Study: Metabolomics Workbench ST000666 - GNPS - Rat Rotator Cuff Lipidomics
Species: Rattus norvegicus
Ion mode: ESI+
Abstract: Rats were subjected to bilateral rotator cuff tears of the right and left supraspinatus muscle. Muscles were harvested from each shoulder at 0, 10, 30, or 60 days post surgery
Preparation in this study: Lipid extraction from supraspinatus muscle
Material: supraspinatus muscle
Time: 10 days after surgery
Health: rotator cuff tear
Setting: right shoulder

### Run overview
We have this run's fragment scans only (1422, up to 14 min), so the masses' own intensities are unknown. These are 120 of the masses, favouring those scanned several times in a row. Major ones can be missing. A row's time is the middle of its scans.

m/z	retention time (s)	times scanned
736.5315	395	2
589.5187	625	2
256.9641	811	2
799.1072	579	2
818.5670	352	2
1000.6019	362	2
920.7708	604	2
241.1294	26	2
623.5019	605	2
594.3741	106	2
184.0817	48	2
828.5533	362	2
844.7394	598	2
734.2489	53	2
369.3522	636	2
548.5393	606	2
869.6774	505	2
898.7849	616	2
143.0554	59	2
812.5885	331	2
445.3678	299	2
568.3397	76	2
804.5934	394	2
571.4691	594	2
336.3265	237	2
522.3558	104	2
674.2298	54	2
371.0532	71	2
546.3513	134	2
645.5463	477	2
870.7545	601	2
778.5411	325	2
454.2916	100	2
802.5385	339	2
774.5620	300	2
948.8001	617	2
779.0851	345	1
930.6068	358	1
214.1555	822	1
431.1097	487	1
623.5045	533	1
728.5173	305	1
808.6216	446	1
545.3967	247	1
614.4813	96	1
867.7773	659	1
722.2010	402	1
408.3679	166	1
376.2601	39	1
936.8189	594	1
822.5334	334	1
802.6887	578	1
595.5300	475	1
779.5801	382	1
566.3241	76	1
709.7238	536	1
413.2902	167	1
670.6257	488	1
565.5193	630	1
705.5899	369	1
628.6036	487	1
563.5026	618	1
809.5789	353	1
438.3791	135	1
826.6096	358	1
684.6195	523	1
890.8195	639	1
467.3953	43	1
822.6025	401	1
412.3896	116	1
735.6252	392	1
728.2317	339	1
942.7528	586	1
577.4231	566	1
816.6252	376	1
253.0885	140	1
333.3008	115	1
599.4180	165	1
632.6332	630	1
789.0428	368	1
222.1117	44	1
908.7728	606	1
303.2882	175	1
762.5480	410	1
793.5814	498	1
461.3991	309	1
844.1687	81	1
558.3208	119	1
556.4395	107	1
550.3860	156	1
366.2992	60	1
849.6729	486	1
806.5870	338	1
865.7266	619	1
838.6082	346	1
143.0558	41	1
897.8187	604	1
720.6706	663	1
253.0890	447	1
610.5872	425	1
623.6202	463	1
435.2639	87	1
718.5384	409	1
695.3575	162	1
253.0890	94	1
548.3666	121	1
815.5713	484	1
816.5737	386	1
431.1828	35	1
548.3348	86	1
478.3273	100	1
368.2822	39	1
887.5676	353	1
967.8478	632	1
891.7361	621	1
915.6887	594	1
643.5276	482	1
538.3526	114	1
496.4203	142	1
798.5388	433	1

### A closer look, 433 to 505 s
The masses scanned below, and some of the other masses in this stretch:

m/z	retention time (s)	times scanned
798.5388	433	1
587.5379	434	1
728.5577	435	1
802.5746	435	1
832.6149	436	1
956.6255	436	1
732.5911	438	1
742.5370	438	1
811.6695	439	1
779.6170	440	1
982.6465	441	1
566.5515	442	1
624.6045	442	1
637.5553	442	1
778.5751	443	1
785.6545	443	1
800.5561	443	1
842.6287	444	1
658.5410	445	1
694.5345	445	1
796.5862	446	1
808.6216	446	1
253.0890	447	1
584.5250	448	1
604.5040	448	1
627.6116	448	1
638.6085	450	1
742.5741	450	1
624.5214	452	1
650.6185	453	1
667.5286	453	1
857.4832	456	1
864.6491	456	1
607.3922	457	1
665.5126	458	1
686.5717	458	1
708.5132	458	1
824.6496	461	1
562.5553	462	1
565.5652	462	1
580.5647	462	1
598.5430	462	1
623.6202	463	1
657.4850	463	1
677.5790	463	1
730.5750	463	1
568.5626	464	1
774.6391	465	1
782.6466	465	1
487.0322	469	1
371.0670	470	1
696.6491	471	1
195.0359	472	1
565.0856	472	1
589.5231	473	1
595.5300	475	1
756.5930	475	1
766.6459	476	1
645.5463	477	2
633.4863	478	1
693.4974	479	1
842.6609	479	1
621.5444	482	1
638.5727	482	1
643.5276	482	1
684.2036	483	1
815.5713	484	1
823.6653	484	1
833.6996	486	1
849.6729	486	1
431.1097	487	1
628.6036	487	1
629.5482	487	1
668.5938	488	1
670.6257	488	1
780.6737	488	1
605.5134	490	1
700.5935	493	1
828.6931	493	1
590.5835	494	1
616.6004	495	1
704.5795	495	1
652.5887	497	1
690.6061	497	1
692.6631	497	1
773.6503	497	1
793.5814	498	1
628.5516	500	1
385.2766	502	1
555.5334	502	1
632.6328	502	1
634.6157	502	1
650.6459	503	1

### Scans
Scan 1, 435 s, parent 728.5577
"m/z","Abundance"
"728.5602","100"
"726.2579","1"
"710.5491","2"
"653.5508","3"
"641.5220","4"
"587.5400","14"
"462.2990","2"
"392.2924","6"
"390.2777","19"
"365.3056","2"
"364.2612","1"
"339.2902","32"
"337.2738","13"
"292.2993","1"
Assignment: Likely formula C41H78NO7P ([M+H]+, ion C41H79NO7P+). Class: Glycerophospholipids.
Annotated peaks: 728.5602 = C41H79NO7P+ (precursor); 710.5491 = C41H77NO6P+; 587.5400 = C39H71O3+; 462.2990 = C23H45NO6P+; 365.3056 = C23H41O3+; 339.2902 = C21H39O3+; 337.2738 = C21H37O3+

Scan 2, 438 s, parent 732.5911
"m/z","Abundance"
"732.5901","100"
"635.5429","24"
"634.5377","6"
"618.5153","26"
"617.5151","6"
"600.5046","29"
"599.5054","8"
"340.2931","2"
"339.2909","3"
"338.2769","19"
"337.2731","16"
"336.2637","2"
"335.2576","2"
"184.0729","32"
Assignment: Level 3: PC O-33:1 | C41H82NO7P | [M+H]+.
Annotated peaks: 732.5901 = C41H83NO7P+ (precursor); 635.5429 = C39H74NO3P+•; 618.5153 = C39H71O3P+•; 599.5054 = C39H67O4+; 339.2909 = C21H39O3+; 337.2731 = C21H37O3+; 335.2576 = C21H35O3+; 184.0729 = C5H15NO4P+

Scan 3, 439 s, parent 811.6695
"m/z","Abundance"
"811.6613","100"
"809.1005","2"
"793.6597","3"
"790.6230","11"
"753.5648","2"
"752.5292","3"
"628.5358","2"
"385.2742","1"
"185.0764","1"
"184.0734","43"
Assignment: [M+H]+ of SM 42:3;O2, C47H91N2O6P (rule-based lipid annotation).
Annotated peaks: 811.6613 = C47H92N2O6P+ (precursor); 793.6597 = C47H90N2O5P+; 184.0734 = C5H15NO4P+

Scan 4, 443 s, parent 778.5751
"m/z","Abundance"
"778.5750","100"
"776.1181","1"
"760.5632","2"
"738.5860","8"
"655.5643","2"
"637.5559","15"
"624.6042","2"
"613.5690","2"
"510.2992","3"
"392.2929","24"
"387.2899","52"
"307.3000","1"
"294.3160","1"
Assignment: Ion formula C45H81NO7P+; adduct and structure open. Class: Glycerophospholipids.
Annotated peaks: 778.5750 = C45H81NO7P+ (precursor); 760.5632 = C45H79NO6P+; 655.5643 = C43H75O4+; 637.5559 = C43H73O3+; 510.2992 = C27H45NO6P+; 387.2899 = C25H39O3+

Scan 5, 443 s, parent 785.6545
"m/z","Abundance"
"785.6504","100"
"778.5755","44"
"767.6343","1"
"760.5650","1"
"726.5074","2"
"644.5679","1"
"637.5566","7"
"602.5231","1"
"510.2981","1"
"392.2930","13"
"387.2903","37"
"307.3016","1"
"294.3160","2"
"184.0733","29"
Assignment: SM 40:2;O2, C45H89N2O6P, [M+H]+; sphingomyelin by its class-specific fragments.
Annotated peaks: 785.6504 = C45H90N2O6P+ (precursor); 294.3160 = C20H40N+; 184.0733 = C5H15NO4P+

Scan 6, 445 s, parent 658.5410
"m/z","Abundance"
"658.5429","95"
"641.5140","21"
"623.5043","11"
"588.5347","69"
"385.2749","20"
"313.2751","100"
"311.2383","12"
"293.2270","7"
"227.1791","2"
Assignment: Ion formula C41H72NO5+; adduct and structure open. Class: Glycerolipids.
Annotated peaks: 658.5429 = C41H72NO5+ (precursor); 641.5140 = C41H69O5+; 623.5043 = C41H67O4+; 588.5347 = C38H70NO3+; 385.2749 = C25H37O3+; 313.2751 = C19H37O3+; 311.2383 = C22H31O+; 293.2270 = C22H29+

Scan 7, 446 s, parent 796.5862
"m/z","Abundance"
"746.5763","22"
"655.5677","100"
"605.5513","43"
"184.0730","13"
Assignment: Ion formula C45H83NO8P+; adduct and structure open. Class: Glycerophospholipids.
Annotated peaks: 655.5677 = C43H75O4+; 605.5513 = C39H73O4+; 184.0730 = C5H15NO4P+

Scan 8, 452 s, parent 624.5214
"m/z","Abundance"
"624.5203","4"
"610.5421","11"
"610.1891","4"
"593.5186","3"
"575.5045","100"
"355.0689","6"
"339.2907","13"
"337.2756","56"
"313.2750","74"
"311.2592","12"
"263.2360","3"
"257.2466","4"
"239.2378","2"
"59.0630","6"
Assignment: Ion formula C37H70NO6+; adduct and structure open. Class: Glycerolipids.
Annotated peaks: 624.5203 = C37H70NO6+ (precursor); 339.2907 = C21H39O3+; 337.2756 = C21H37O3+; 313.2750 = C19H37O3+; 311.2592 = C19H35O3+

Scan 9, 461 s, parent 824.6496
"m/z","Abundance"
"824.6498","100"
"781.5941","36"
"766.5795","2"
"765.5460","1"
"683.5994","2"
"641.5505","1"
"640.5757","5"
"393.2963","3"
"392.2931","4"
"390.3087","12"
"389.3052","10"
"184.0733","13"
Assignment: Ion formula probably C48H91NO7P+. This scan alone may not settle the call.
Annotated peaks: 824.6498 = C48H91NO7P+ (precursor); 781.5941 = C45H84NO7P+•; 766.5795 = C44H81NO7P+; 683.5994 = C45H79O4+; 640.5757 = C39H79NO3P+; 389.3052 = C25H41O3+; 184.0733 = C5H15NO4P+

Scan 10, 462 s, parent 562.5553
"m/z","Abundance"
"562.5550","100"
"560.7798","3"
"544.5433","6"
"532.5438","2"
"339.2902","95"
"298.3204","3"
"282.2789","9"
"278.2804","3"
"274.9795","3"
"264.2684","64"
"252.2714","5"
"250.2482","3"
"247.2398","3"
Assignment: Ion formula C37H72NO2+; adduct and structure open.

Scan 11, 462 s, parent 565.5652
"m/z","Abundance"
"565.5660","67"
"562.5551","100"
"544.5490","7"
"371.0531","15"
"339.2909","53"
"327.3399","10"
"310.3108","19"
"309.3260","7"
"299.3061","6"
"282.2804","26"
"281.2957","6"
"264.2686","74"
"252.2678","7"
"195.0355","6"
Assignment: Ion formula probably C36H73N2O2+.

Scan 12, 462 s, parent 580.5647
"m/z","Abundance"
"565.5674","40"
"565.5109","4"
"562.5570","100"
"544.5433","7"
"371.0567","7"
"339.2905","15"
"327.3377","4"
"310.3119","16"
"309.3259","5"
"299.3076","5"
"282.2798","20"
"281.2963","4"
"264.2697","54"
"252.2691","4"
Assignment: ceramide; Cer 18:1;O2/19:0; C37H73NO3; [M+H]+.
Annotated peaks: 562.5570 = C37H72NO2+; 544.5433 = C37H70NO+; 339.2905 = C21H39O3+; 310.3119 = C20H40NO+; 282.2798 = C18H36NO+; 264.2697 = C18H34N+; 252.2691 = C17H34N+

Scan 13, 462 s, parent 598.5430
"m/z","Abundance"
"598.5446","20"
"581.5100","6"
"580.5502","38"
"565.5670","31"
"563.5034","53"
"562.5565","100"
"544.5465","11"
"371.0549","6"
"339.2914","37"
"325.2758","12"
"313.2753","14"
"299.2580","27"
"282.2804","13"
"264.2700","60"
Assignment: Ion formula C36H72NO5+; adduct and structure open. Class: Glycerolipids.
Annotated peaks: 598.5446 = C36H72NO5+ (precursor); 563.5034 = C36H67O4+; 339.2914 = C21H39O3+; 313.2753 = C19H37O3+; 299.2580 = C18H35O3+; 282.2804 = C18H36NO+; 264.2700 = C18H34N+

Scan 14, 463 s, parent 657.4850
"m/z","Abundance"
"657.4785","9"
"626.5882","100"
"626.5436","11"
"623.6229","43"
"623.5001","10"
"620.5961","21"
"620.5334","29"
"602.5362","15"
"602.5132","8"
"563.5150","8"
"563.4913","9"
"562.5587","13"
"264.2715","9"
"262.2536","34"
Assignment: Ion formula probably C39H70KO5+. Another ion of the same compound would help confirm this. Much of the strong signal is not assigned to this ion.

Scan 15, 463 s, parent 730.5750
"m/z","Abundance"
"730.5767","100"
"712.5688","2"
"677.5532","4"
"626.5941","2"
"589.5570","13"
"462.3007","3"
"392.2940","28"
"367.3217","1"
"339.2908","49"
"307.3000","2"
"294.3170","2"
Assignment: Ion formula C41H81NO7P+; adduct and structure open. Class: Glycerophospholipids.
Annotated peaks: 730.5767 = C41H81NO7P+ (precursor); 589.5570 = C39H73O3+; 462.3007 = C23H45NO6P+; 339.2908 = C21H39O3+

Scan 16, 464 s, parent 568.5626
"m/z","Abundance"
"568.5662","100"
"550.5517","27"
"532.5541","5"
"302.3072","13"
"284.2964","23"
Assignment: Lipid Cer 36:0;O2 (C36H73NO3, [M+H]+); chains and positions are not fixed.
Annotated peaks: 568.5662 = C36H74NO3+ (precursor); 302.3072 = C18H40NO2+; 284.2964 = C18H38NO+

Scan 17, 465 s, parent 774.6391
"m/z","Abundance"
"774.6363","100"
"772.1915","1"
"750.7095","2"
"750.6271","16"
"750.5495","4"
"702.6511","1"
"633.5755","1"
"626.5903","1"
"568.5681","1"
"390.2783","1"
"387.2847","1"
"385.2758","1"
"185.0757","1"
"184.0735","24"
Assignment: Lipid: PC O-36:1 (C44H88NO7P, [M+H]+).
Annotated peaks: 774.6363 = C44H89NO7P+ (precursor); 385.2758 = C25H37O3+; 184.0735 = C5H15NO4P+

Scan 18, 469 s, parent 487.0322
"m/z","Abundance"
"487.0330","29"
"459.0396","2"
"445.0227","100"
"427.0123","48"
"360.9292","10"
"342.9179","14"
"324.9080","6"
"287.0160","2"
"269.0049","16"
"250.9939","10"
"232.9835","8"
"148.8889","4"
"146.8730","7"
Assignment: Precursor loses C2H2O to 445.0227, C2H4O2 to 427.0123. Candidate ion formulas, none certain: C11H20O19P+, score 0.11.

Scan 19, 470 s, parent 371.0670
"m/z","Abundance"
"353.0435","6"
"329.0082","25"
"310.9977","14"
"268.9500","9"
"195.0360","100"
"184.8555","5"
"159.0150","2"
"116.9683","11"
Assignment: Precursor loses C6H8O6 to 195.0360. Candidate ion formulas, none certain: C16H14F3N2O3S+, score 0.44.

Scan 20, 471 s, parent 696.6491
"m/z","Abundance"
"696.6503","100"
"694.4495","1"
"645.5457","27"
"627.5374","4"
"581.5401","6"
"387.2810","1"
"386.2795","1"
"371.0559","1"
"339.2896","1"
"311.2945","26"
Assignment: Ion formula probably C43H86NO5+.
Annotated peaks: 696.6503 = C43H86NO5+ (precursor); 311.2945 = C20H39O2+

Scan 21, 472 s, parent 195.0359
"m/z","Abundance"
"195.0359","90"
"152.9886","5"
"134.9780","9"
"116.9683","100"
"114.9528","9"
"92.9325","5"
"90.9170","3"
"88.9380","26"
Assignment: Likely inorganic or metal-containing ion.

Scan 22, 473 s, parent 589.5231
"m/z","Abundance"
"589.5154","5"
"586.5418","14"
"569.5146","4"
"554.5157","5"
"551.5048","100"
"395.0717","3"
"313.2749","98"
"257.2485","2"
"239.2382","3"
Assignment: Candidate ion formulas, none certain: C38H69O4+, score 0.21.

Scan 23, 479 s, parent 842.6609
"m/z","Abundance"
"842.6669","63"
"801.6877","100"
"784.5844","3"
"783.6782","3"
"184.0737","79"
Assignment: PC 40:2, C48H92NO8P, [M+H]+; phosphatidylcholine by its class-specific fragments.
Annotated peaks: 842.6669 = C48H93NO8P+ (precursor); 184.0737 = C5H15NO4P+

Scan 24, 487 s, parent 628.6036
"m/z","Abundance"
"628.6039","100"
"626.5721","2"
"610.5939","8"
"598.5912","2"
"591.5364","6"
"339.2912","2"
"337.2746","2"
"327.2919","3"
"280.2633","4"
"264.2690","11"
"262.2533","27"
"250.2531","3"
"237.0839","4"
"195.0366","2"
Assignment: Ion formula C42H78NO2+; adduct and structure open.
Annotated peaks: 628.6039 = C42H78NO2+ (precursor); 610.5939 = C42H76NO+; 598.5912 = C41H76NO+; 327.2919 = C23H37N+•; 280.2633 = C18H34NO+; 264.2690 = C18H34N+; 262.2533 = C18H32N+; 250.2531 = C17H32N+

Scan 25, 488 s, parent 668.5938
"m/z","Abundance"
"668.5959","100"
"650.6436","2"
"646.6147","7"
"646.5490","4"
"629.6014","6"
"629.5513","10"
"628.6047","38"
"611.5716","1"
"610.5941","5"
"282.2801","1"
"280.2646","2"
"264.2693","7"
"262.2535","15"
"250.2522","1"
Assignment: Likely formula C42H79NO3 ([M+Na]+, ion C42H79NNaO3+). Class: Sphingolipids.
Annotated peaks: 668.5959 = C42H79NNaO3+ (precursor); 280.2646 = C18H34NO+; 264.2693 = C18H34N+; 262.2535 = C18H32N+

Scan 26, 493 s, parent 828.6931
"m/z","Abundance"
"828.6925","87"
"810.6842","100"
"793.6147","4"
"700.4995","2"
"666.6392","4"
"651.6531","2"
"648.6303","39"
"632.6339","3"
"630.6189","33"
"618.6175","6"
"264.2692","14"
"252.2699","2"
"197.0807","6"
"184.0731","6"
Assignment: Likely formula C48H93NO9 ([M+H]+, ion C48H94NO9+). Class: Sphingolipids.
Annotated peaks: 828.6925 = C48H94NO9+ (precursor); 810.6842 = C48H92NO8+; 648.6303 = C42H82NO3+; 630.6189 = C42H80NO2+; 618.6175 = C41H80NO2+; 264.2692 = C18H34N+; 197.0807 = C10H13O4+

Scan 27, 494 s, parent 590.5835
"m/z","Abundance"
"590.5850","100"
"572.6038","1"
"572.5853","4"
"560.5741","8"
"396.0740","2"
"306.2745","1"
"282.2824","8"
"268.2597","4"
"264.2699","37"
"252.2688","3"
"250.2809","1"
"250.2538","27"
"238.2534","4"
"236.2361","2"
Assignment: Likely formula C39H77NO3 ([M+H-H2O]+, ion C39H76NO2+). Class: Sphingolipids.
Annotated peaks: 590.5850 = C39H76NO2+ (precursor); 560.5741 = C38H74NO+; 264.2699 = C18H34N+; 252.2688 = C17H34N+; 250.2538 = C17H32N+; 238.2534 = C16H32N+; 236.2361 = C16H30N+

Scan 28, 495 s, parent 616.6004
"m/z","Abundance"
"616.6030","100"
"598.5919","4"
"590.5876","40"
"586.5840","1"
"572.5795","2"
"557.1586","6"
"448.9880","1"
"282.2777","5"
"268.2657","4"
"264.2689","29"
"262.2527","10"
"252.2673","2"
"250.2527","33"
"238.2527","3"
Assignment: Ion formula C41H78NO2+; adduct and structure open.
Annotated peaks: 616.6030 = C41H78NO2+ (precursor); 598.5919 = C41H76NO+; 590.5876 = C39H76NO2+; 572.5795 = C39H74NO+; 282.2777 = C18H36NO+; 264.2689 = C18H34N+; 262.2527 = C18H32N+; 252.2673 = C17H34N+; 250.2527 = C17H32N+; 238.2527 = C16H32N+

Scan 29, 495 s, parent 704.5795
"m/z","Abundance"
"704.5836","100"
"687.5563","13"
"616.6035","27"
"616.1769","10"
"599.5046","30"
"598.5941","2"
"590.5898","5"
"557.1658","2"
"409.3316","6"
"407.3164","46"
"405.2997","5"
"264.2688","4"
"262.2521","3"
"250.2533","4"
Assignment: Ion formula C43H78NO6+; adduct and structure open. Class: Glycerolipids.
Annotated peaks: 704.5836 = C43H78NO6+ (precursor); 687.5563 = C43H75O6+; 616.6035 = C41H78NO2+; 599.5046 = C39H67O4+; 598.5941 = C41H76NO+; 590.5898 = C39H76NO2+; 409.3316 = C25H45O4+; 407.3164 = C25H43O4+; 405.2997 = C25H41O4+; 264.2688 = C18H34N+; 262.2521 = C18H32N+; 250.2533 = C17H32N+

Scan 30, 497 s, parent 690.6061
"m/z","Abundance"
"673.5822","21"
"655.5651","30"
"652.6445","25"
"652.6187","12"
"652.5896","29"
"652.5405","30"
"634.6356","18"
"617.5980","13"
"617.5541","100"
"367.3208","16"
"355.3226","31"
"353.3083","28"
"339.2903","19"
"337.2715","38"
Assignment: Ion formula C43H80NO5+; adduct and structure open. Class: Glycerolipids.
Annotated peaks: 655.5651 = C43H75O4+; 652.5896 = C40H78NO5+; 367.3208 = C23H43O3+; 355.3226 = C22H43O3+; 353.3083 = C25H39N+•; 339.2903 = C21H39O3+

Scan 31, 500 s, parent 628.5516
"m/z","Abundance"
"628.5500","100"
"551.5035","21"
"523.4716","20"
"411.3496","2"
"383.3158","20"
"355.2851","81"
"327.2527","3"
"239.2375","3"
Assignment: Ion formula C37H74NO6+; adduct and structure open. Class: Glycerolipids.
Annotated peaks: 628.5500 = C37H74NO6+ (precursor); 551.5035 = C35H67O4+; 523.4716 = C33H63O4+; 383.3158 = C23H43O4+; 355.2851 = C21H39O4+

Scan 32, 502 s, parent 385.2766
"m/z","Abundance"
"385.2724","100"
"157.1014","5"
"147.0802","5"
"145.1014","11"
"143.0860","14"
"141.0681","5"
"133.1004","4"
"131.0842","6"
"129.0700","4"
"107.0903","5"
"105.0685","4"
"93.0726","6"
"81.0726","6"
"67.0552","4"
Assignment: Low-mass fragments fit 157.1014 C12H13+, 145.1014 C11H13+, 143.0860 C11H11+, 129.0700 C10H9+, 67.0552 C5H7+.

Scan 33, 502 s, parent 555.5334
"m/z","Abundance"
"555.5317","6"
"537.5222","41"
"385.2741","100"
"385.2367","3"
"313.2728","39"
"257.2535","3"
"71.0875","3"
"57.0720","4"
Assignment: Ion formula C35H71O4+; adduct and structure open. This scan alone may not settle the call. Much of the strong signal is not assigned to this ion.

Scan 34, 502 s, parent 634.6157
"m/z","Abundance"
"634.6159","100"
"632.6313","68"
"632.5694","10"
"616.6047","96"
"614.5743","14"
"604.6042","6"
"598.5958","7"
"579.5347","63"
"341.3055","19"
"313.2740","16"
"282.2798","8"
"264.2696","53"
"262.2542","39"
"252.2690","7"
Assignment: Cer 41:2;O2, C41H79NO3, [M+H]+; ceramide by its class-specific fragments.
Annotated peaks: 634.6159 = C41H80NO3+ (precursor); 616.6047 = C41H78NO2+; 604.6042 = C40H78NO2+; 598.5958 = C41H76NO+; 341.3055 = C21H41O3+; 313.2740 = C19H37O3+; 282.2798 = C18H36NO+; 264.2696 = C18H34N+; 262.2542 = C18H32N+; 252.2690 = C17H34N+

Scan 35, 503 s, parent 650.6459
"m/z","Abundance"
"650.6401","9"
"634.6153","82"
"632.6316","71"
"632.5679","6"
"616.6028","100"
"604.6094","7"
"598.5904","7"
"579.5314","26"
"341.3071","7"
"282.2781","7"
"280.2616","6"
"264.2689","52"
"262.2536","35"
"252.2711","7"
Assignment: Cer 42:1;O2, C42H83NO3, [M+H]+; ceramide by its class-specific fragments.
Annotated peaks: 650.6401 = C42H84NO3+ (precursor); 634.6153 = C41H80NO3+; 632.6316 = C42H82NO2+; 616.6028 = C41H78NO2+; 598.5904 = C41H76NO+; 341.3071 = C21H41O3+; 282.2781 = C18H36NO+; 264.2689 = C18H34N+; 262.2536 = C18H32N+

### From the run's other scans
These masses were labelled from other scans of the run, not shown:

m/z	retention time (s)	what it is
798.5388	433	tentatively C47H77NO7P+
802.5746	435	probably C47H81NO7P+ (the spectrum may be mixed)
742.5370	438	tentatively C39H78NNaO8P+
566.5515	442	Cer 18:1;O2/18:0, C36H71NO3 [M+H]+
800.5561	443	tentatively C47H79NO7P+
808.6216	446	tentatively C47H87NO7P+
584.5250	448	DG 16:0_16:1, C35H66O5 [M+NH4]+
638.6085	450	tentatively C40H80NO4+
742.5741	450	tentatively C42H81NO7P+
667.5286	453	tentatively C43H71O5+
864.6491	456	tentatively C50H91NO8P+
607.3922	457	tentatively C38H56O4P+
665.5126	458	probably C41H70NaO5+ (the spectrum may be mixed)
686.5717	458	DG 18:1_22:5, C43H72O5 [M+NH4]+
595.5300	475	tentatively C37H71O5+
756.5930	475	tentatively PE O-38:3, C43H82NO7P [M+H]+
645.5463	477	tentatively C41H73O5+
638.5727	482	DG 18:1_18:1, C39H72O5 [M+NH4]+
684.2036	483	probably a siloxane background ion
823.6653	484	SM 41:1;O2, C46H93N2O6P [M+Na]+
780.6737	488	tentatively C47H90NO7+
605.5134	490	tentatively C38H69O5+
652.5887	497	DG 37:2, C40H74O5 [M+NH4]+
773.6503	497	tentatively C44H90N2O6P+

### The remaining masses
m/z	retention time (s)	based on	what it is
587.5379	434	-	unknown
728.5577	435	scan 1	probably C41H78NO7P [M+H]+
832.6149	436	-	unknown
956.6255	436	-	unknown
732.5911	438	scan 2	PC O-33:1, C41H82NO7P [M+H]+
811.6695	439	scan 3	SM 42:3;O2, C47H91N2O6P [M+H]+
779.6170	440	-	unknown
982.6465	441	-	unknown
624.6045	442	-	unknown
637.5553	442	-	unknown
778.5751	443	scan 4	C45H81NO7P+
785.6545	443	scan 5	SM 40:2;O2, C45H89N2O6P [M+H]+
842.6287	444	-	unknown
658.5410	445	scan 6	C41H72NO5+
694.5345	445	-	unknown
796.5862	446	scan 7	C45H83NO8P+
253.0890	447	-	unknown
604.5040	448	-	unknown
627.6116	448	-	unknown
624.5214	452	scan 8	C37H70NO6+
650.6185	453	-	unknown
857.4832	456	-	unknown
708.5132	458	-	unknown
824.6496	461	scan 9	tentatively C48H91NO7P+
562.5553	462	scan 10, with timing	probably [M+H-H2O]+ of the molecule that gives 580.5647 (Cer 18:1;O2/19:0)
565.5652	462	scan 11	tentatively C36H73N2O2+
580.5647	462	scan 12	Cer 18:1;O2/19:0, C37H73NO3 [M+H]+
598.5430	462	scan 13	C36H72NO5+
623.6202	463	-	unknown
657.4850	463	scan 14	tentatively C39H70KO5+ (the spectrum may be mixed)
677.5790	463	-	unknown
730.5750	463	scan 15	C41H81NO7P+
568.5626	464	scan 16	Cer 36:0;O2, C36H73NO3 [M+H]+
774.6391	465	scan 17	PC O-36:1, C44H88NO7P [M+H]+
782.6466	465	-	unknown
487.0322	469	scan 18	unknown
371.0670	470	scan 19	unknown
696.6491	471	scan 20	tentatively C43H86NO5+
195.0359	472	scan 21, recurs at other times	probably an inorganic or metal-containing ion (perhaps background, or a peak's tail)
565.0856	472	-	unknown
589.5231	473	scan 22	unknown
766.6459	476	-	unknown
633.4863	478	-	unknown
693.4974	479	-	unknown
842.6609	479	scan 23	PC 40:2, C48H92NO8P [M+H]+
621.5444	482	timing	probably [M+H]+ of the molecule that gives 638.5727 (DG 18:1_18:1)
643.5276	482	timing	probably [M+Na]+ of the molecule that gives 638.5727 (DG 18:1_18:1)
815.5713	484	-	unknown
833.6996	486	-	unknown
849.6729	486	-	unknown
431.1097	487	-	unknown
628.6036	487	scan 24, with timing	probably [M+H-H2O]+ of the molecule that gives 668.5938 (C42H79NO3)
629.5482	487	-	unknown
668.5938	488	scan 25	probably C42H79NO3 [M+Na]+
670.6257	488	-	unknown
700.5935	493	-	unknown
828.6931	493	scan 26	probably C48H93NO9 [M+H]+
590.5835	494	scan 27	probably C39H77NO3 [M+H-H2O]+
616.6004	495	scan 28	C41H78NO2+
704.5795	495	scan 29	C43H78NO6+
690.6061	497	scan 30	C43H80NO5+
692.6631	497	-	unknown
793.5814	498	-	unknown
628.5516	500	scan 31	C37H74NO6+
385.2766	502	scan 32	unknown
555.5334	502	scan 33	probably C35H71O4+ (the spectrum may be mixed)
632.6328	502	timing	probably [M+H-H2O]+ of the molecule that gives 650.6459 (Cer 42:1;O2)
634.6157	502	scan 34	Cer 41:2;O2, C41H79NO3 [M+H]+
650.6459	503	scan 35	Cer 42:1;O2, C42H83NO3 [M+H]+

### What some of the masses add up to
- At 462 s, 2 masses probably come from one molecule, Cer 18:1;O2/19:0 (C37H73NO3): 580.5647 [M+H]+ and 562.5553 [M+H-H2O]+.
- At 482 s, 3 masses probably come from one molecule, DG 18:1_18:1 (C39H72O5): 638.5727 [M+NH4]+, 621.5444 [M+H]+ and 643.5276 [M+Na]+.
- At 488 s, 2 masses probably come from one molecule, C42H79NO3: 668.5938 [M+Na]+ and 628.6036 [M+H-H2O]+.
- At 503 s, 2 masses probably come from one molecule, Cer 42:1;O2 (C42H83NO3): 650.6459 [M+H]+ and 632.6328 [M+H-H2O]+.